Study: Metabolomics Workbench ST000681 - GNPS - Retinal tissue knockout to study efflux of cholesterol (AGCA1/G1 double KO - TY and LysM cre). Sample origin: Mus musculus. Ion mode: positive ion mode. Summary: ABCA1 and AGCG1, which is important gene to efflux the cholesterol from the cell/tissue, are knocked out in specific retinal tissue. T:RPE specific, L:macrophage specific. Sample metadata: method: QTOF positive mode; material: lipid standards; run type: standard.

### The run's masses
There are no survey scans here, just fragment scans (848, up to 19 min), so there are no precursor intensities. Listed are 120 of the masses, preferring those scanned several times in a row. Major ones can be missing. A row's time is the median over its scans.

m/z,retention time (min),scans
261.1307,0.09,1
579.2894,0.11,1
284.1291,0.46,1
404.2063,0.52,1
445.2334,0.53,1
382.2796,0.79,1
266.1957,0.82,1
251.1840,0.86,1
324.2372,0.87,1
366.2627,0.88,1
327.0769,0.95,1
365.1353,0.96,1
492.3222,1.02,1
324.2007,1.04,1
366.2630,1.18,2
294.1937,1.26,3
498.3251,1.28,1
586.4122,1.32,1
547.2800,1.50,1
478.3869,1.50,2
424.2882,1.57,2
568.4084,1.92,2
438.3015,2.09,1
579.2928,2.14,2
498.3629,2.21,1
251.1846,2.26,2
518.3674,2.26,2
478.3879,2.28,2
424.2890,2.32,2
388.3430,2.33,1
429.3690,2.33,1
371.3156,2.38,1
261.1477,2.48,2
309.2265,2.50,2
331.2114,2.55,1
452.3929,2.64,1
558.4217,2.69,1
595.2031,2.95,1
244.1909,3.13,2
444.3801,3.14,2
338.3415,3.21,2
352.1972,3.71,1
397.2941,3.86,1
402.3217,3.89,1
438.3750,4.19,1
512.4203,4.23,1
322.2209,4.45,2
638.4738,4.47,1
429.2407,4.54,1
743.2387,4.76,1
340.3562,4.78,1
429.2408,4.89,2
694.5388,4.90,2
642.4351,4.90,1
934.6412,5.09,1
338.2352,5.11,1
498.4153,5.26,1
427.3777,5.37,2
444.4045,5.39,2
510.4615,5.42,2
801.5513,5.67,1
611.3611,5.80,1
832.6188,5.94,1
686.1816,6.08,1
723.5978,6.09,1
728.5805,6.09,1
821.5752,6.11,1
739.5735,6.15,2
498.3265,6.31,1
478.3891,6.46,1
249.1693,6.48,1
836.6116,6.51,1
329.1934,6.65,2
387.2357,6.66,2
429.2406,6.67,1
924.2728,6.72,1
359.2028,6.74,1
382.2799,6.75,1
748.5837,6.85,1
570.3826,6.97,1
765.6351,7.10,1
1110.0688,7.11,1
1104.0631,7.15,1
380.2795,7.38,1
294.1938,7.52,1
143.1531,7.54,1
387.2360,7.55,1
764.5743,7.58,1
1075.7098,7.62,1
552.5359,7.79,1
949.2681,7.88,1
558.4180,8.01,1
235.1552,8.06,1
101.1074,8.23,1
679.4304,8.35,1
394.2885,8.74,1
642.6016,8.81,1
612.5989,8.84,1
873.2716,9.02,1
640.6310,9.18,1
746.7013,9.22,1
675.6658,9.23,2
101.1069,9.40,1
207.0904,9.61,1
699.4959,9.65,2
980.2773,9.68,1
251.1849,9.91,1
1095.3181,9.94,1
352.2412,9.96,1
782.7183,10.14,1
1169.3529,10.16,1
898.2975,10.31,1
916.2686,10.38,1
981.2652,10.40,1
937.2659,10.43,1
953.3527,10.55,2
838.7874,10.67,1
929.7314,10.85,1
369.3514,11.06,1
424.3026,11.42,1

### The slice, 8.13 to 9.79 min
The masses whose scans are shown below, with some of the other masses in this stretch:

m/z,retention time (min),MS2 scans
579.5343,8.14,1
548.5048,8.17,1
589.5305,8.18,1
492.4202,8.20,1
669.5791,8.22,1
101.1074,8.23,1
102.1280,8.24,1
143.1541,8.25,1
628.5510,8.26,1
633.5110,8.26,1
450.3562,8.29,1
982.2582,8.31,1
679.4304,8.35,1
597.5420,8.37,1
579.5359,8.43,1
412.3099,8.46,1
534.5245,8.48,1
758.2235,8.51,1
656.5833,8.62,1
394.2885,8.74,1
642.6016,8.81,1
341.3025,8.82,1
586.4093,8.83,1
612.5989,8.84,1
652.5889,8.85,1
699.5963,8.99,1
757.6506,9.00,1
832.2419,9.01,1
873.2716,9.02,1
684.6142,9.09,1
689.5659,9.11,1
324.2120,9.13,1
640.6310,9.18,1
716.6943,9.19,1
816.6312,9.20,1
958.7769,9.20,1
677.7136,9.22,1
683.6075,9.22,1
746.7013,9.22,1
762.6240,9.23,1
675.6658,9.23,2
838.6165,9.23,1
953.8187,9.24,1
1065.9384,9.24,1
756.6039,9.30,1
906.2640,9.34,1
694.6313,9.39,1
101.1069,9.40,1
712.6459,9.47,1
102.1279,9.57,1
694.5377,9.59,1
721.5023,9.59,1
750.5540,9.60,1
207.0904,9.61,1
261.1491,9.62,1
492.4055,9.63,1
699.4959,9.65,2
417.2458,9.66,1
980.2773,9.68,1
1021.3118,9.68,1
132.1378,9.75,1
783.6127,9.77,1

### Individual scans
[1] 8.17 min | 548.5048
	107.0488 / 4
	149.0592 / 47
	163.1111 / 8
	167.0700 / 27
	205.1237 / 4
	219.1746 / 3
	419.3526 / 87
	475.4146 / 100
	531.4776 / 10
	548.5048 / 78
Assigned ions: 475.4146 C31H55O3+, 419.3526 C27H47O3+, 167.0700 C9H11O3+, 149.0592 C9H9O2+. Ion formula C35H66NO3+; adduct and structure open. Estimated probability 1.00.

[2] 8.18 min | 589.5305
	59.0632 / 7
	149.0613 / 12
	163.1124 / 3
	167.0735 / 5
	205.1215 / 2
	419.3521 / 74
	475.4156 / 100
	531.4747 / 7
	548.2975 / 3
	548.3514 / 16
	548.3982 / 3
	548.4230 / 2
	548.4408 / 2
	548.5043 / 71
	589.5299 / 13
Ion formula C37H69N2O3+; adduct and structure open. This ion alone may not settle the call. Estimated probability 0.98.

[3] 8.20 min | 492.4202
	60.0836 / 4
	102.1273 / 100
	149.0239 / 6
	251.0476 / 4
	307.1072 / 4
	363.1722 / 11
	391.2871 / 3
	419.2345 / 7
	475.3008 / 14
Small ions: 102.1273 C6H16N+. Ranked ion formulas (unconfirmed): C34H54NO+ 0.46. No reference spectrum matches.

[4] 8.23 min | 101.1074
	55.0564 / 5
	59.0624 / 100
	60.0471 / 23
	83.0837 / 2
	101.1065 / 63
Ion formula probably C5H13N2+. A better scan would help confirm this. Much of the strong signal is not assigned to this ion.

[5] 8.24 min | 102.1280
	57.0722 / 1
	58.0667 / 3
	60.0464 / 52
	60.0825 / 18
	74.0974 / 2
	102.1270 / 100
Ion formula probably C6H16N+.

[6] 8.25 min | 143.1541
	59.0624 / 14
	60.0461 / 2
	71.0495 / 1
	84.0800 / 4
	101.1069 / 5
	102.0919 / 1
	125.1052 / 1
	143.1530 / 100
Mass differences fit C3H6 to 101.1069, C3H9N to 84.0800. Ion C8H19N2+, likely [M+H]+ of C8H18N2; structure open.

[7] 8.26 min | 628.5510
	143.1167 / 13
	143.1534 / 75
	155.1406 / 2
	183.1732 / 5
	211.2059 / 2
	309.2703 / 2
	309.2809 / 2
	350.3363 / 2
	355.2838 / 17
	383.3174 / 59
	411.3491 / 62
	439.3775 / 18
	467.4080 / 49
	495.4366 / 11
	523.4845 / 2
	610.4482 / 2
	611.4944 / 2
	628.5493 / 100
Fragments: 467.4080 C29H55O4+, 439.3775 C27H51O4+, 355.2838 C21H39O4+, 183.1732 C12H23O+. triacylglycerol; TG 34:0; C37H70O6; [M+NH4]+.

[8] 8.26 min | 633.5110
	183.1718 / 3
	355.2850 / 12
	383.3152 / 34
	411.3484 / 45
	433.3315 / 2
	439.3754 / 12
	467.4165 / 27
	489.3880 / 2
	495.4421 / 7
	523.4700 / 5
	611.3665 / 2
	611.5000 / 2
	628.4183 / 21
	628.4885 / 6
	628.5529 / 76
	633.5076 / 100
Appears at about the same time as scan 7, and together they fit one molecule, C37H70O6, as [M+NH4]+ there and [M+Na]+ here. So this ion is probably C37H70NaO6+.

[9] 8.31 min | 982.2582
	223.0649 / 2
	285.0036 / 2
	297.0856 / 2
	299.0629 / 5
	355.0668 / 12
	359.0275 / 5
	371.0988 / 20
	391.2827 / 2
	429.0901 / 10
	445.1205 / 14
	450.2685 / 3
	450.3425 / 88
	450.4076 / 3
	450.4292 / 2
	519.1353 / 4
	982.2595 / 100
Likely siloxane background ion. A better scan would help confirm this. Estimated probability 0.93.

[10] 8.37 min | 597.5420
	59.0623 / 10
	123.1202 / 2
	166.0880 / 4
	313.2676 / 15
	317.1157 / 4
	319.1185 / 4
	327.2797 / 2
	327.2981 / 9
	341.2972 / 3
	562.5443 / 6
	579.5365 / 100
Ion formula probably C37H73O5+. This ion alone may not settle the call. Estimated probability 0.67.

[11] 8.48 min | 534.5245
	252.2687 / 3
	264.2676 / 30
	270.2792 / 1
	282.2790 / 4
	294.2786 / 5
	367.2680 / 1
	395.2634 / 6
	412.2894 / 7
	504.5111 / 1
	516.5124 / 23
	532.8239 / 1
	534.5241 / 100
Cer 18:1;O2/17:0, C35H69NO3, [M+H-H2O]+; ceramide by its class-specific fragments.

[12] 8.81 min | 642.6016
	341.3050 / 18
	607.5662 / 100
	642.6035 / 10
Ion formula probably C39H80NO5+.

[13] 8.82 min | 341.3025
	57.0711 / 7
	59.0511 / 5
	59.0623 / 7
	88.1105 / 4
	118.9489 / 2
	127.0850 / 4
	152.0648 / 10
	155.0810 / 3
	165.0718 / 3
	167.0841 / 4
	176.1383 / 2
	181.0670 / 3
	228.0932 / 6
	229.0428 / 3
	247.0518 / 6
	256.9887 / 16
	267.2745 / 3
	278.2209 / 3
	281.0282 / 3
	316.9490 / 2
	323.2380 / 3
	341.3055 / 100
No formula scored well. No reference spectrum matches.

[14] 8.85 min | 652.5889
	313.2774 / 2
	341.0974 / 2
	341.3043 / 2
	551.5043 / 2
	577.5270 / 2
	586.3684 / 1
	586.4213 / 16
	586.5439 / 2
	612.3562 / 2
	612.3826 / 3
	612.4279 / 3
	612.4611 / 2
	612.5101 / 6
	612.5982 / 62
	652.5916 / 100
Likely inorganic or metal-containing ion. A better scan would help confirm this. Estimated probability 0.78.

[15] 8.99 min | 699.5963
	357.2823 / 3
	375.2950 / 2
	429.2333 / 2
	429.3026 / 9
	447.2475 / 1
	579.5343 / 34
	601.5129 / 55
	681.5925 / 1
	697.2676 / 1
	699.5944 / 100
Likely inorganic or metal-containing ion. Estimated probability 0.80.

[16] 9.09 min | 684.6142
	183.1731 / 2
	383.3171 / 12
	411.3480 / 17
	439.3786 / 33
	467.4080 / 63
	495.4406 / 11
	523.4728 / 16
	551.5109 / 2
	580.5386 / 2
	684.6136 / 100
[M+NH4]+ of TG 38:0, C41H78O6 (rule-based lipid annotation).

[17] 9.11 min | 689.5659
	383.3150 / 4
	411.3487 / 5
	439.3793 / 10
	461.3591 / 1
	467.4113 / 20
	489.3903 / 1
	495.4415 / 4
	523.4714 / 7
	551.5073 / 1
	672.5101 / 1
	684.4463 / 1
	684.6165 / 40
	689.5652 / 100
Comes out with scan 16, and the two masses fit one molecule, C41H78O6, as [M+NH4]+ there and [M+Na]+ here. The ion is then C41H78NaO6+.

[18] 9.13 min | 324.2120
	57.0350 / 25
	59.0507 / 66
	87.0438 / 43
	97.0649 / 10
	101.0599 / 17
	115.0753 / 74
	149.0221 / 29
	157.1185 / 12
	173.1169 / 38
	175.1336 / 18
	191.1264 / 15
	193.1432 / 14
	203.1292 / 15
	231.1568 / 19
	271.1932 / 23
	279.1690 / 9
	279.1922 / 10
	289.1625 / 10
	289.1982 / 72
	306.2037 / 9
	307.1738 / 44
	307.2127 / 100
Small ions: 115.0753 C6H11O2+, 101.0599 C5H9O2+, 97.0649 C6H9O+, 87.0438 C4H7O2+. No formula scored well. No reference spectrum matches.

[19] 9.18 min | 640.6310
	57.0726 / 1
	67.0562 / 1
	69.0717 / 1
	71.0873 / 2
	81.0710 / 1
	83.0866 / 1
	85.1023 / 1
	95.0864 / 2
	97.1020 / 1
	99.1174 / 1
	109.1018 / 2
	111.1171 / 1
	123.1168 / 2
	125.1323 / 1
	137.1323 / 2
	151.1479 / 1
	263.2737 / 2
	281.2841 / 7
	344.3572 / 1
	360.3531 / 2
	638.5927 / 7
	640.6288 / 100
Small ions: 137.1323 C10H17+, 123.1168 C9H15+, 111.1171 C8H15+, 109.1018 C8H13+, 97.1020 C7H13+. No formula scored well. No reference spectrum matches.

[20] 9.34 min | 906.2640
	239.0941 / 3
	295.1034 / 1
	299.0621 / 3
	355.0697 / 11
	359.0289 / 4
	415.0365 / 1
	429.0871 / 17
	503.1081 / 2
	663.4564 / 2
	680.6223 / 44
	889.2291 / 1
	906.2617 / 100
Likely siloxane background ion. A better scan would help confirm this. Estimated probability 0.93.

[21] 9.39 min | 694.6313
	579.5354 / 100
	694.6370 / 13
Ion formula probably C43H84NO5+. Estimated probability 0.70.

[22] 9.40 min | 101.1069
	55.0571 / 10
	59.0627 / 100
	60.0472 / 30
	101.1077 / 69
Ion formula probably C5H13N2+. Possibly formed in the source. Much of the strong signal is not assigned to this ion.

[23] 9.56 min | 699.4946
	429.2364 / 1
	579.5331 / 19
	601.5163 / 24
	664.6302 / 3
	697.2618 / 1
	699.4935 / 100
Ion C37H73NaO8P+, likely [M+Na]+ of C37H73O8P; structure open. Estimated probability 0.99.

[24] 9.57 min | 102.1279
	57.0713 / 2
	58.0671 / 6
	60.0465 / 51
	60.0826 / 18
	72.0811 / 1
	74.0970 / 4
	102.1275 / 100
Ion formula probably C6H16N+.

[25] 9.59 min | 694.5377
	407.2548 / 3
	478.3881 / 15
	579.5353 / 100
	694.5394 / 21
Comes out with scan 23, and together they fit one molecule, C37H73O8P, as [M+Na]+ there and [M+NH4]+ here. That would make the ion C37H77NO8P+.

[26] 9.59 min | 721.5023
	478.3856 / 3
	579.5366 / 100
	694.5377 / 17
Ranked ion formulas (unconfirmed): C38H74O10P+ 0.17. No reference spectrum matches.

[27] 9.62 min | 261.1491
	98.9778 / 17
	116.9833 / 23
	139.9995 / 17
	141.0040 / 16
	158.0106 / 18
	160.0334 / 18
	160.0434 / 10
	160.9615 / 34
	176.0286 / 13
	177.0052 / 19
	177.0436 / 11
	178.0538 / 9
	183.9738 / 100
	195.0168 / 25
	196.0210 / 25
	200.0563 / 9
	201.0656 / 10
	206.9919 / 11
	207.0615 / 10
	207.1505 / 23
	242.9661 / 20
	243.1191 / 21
Ion formula probably C16H21O3+. A better scan would help confirm this. Much of the strong signal is not assigned to this ion.

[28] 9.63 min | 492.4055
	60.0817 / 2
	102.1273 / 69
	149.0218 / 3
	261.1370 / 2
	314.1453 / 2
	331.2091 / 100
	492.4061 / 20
Ion formula probably C30H54NO4+. A better scan would help confirm this. Much of the strong signal is not assigned to this ion.

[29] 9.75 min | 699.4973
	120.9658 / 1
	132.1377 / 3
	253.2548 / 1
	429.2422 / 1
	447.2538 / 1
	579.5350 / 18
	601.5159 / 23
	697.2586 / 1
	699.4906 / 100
Ion C37H73NaO8P+, likely [M+Na]+ of C37H73O8P; structure open. Estimated probability 0.79. Likely class: Glycerophospholipids.

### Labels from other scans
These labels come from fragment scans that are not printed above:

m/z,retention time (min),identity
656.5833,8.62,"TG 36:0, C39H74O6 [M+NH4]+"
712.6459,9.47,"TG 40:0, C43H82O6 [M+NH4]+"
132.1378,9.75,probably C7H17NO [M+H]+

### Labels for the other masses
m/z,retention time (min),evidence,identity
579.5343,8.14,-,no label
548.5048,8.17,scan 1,C35H66NO3+
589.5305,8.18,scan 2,probably C37H69N2O3+
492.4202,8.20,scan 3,no label
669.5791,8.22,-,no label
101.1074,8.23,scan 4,tentatively C5H13N2+ (the spectrum may be mixed)
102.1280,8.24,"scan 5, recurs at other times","tentatively C6H16N+ (perhaps background, or a peak's tail)"
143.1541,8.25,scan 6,probably C8H18N2 [M+H]+
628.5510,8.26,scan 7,"TG 34:0, C37H70O6 [M+NH4]+"
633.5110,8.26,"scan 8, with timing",probably [M+Na]+ of the molecule that gives 628.5510 (TG 34:0)
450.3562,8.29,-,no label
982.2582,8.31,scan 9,probably a siloxane background ion
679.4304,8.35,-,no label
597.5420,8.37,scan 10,tentatively C37H73O5+
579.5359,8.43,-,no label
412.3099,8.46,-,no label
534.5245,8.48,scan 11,"Cer 18:1;O2/17:0, C35H69NO3 [M+H-H2O]+"
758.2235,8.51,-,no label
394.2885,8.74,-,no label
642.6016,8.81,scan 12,tentatively C39H80NO5+
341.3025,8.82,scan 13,no label
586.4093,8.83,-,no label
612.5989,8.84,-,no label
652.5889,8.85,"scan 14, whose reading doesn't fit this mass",no label
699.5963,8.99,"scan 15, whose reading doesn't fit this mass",no label
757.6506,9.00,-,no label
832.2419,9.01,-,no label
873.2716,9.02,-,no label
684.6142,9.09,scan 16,"TG 38:0, C41H78O6 [M+NH4]+"
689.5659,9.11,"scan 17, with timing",probably [M+Na]+ of the molecule that gives 684.6142 (TG 38:0)
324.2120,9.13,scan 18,no label
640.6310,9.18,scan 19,no label
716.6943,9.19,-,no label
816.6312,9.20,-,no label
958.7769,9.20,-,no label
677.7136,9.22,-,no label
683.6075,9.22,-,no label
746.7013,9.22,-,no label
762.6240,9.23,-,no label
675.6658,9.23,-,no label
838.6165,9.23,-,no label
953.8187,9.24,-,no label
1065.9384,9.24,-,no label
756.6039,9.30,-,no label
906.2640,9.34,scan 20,probably a siloxane background ion
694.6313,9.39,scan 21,tentatively C43H84NO5+
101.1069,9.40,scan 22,tentatively C5H13N2+ (the spectrum may be mixed)
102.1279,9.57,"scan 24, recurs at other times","tentatively C6H16N+ (perhaps background, or a peak's tail)"
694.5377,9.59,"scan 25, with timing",probably [M+NH4]+ of the molecule that gives 699.4959 (C37H73O8P)
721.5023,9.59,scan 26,no label
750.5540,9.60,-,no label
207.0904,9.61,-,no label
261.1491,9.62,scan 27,tentatively C16H21O3+ (the spectrum may be mixed)
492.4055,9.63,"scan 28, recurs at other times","tentatively C30H54NO4+ (the spectrum may be mixed) (perhaps background, or a peak's tail)"
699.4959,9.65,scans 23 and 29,probably C37H73O8P [M+Na]+
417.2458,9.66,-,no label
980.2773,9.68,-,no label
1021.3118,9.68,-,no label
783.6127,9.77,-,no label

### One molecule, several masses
- At 8.26 min, 2 masses probably come from one molecule, TG 34:0 (C37H70O6): 628.5510 [M+NH4]+ and 633.5110 [M+Na]+.
- At 9.09 min, 2 masses probably come from one molecule, TG 38:0 (C41H78O6): 684.6142 [M+NH4]+ and 689.5659 [M+Na]+.
- At 9.65 min, 2 masses probably come from one molecule, C37H73O8P: 699.4959 [M+Na]+ and 694.5377 [M+NH4]+.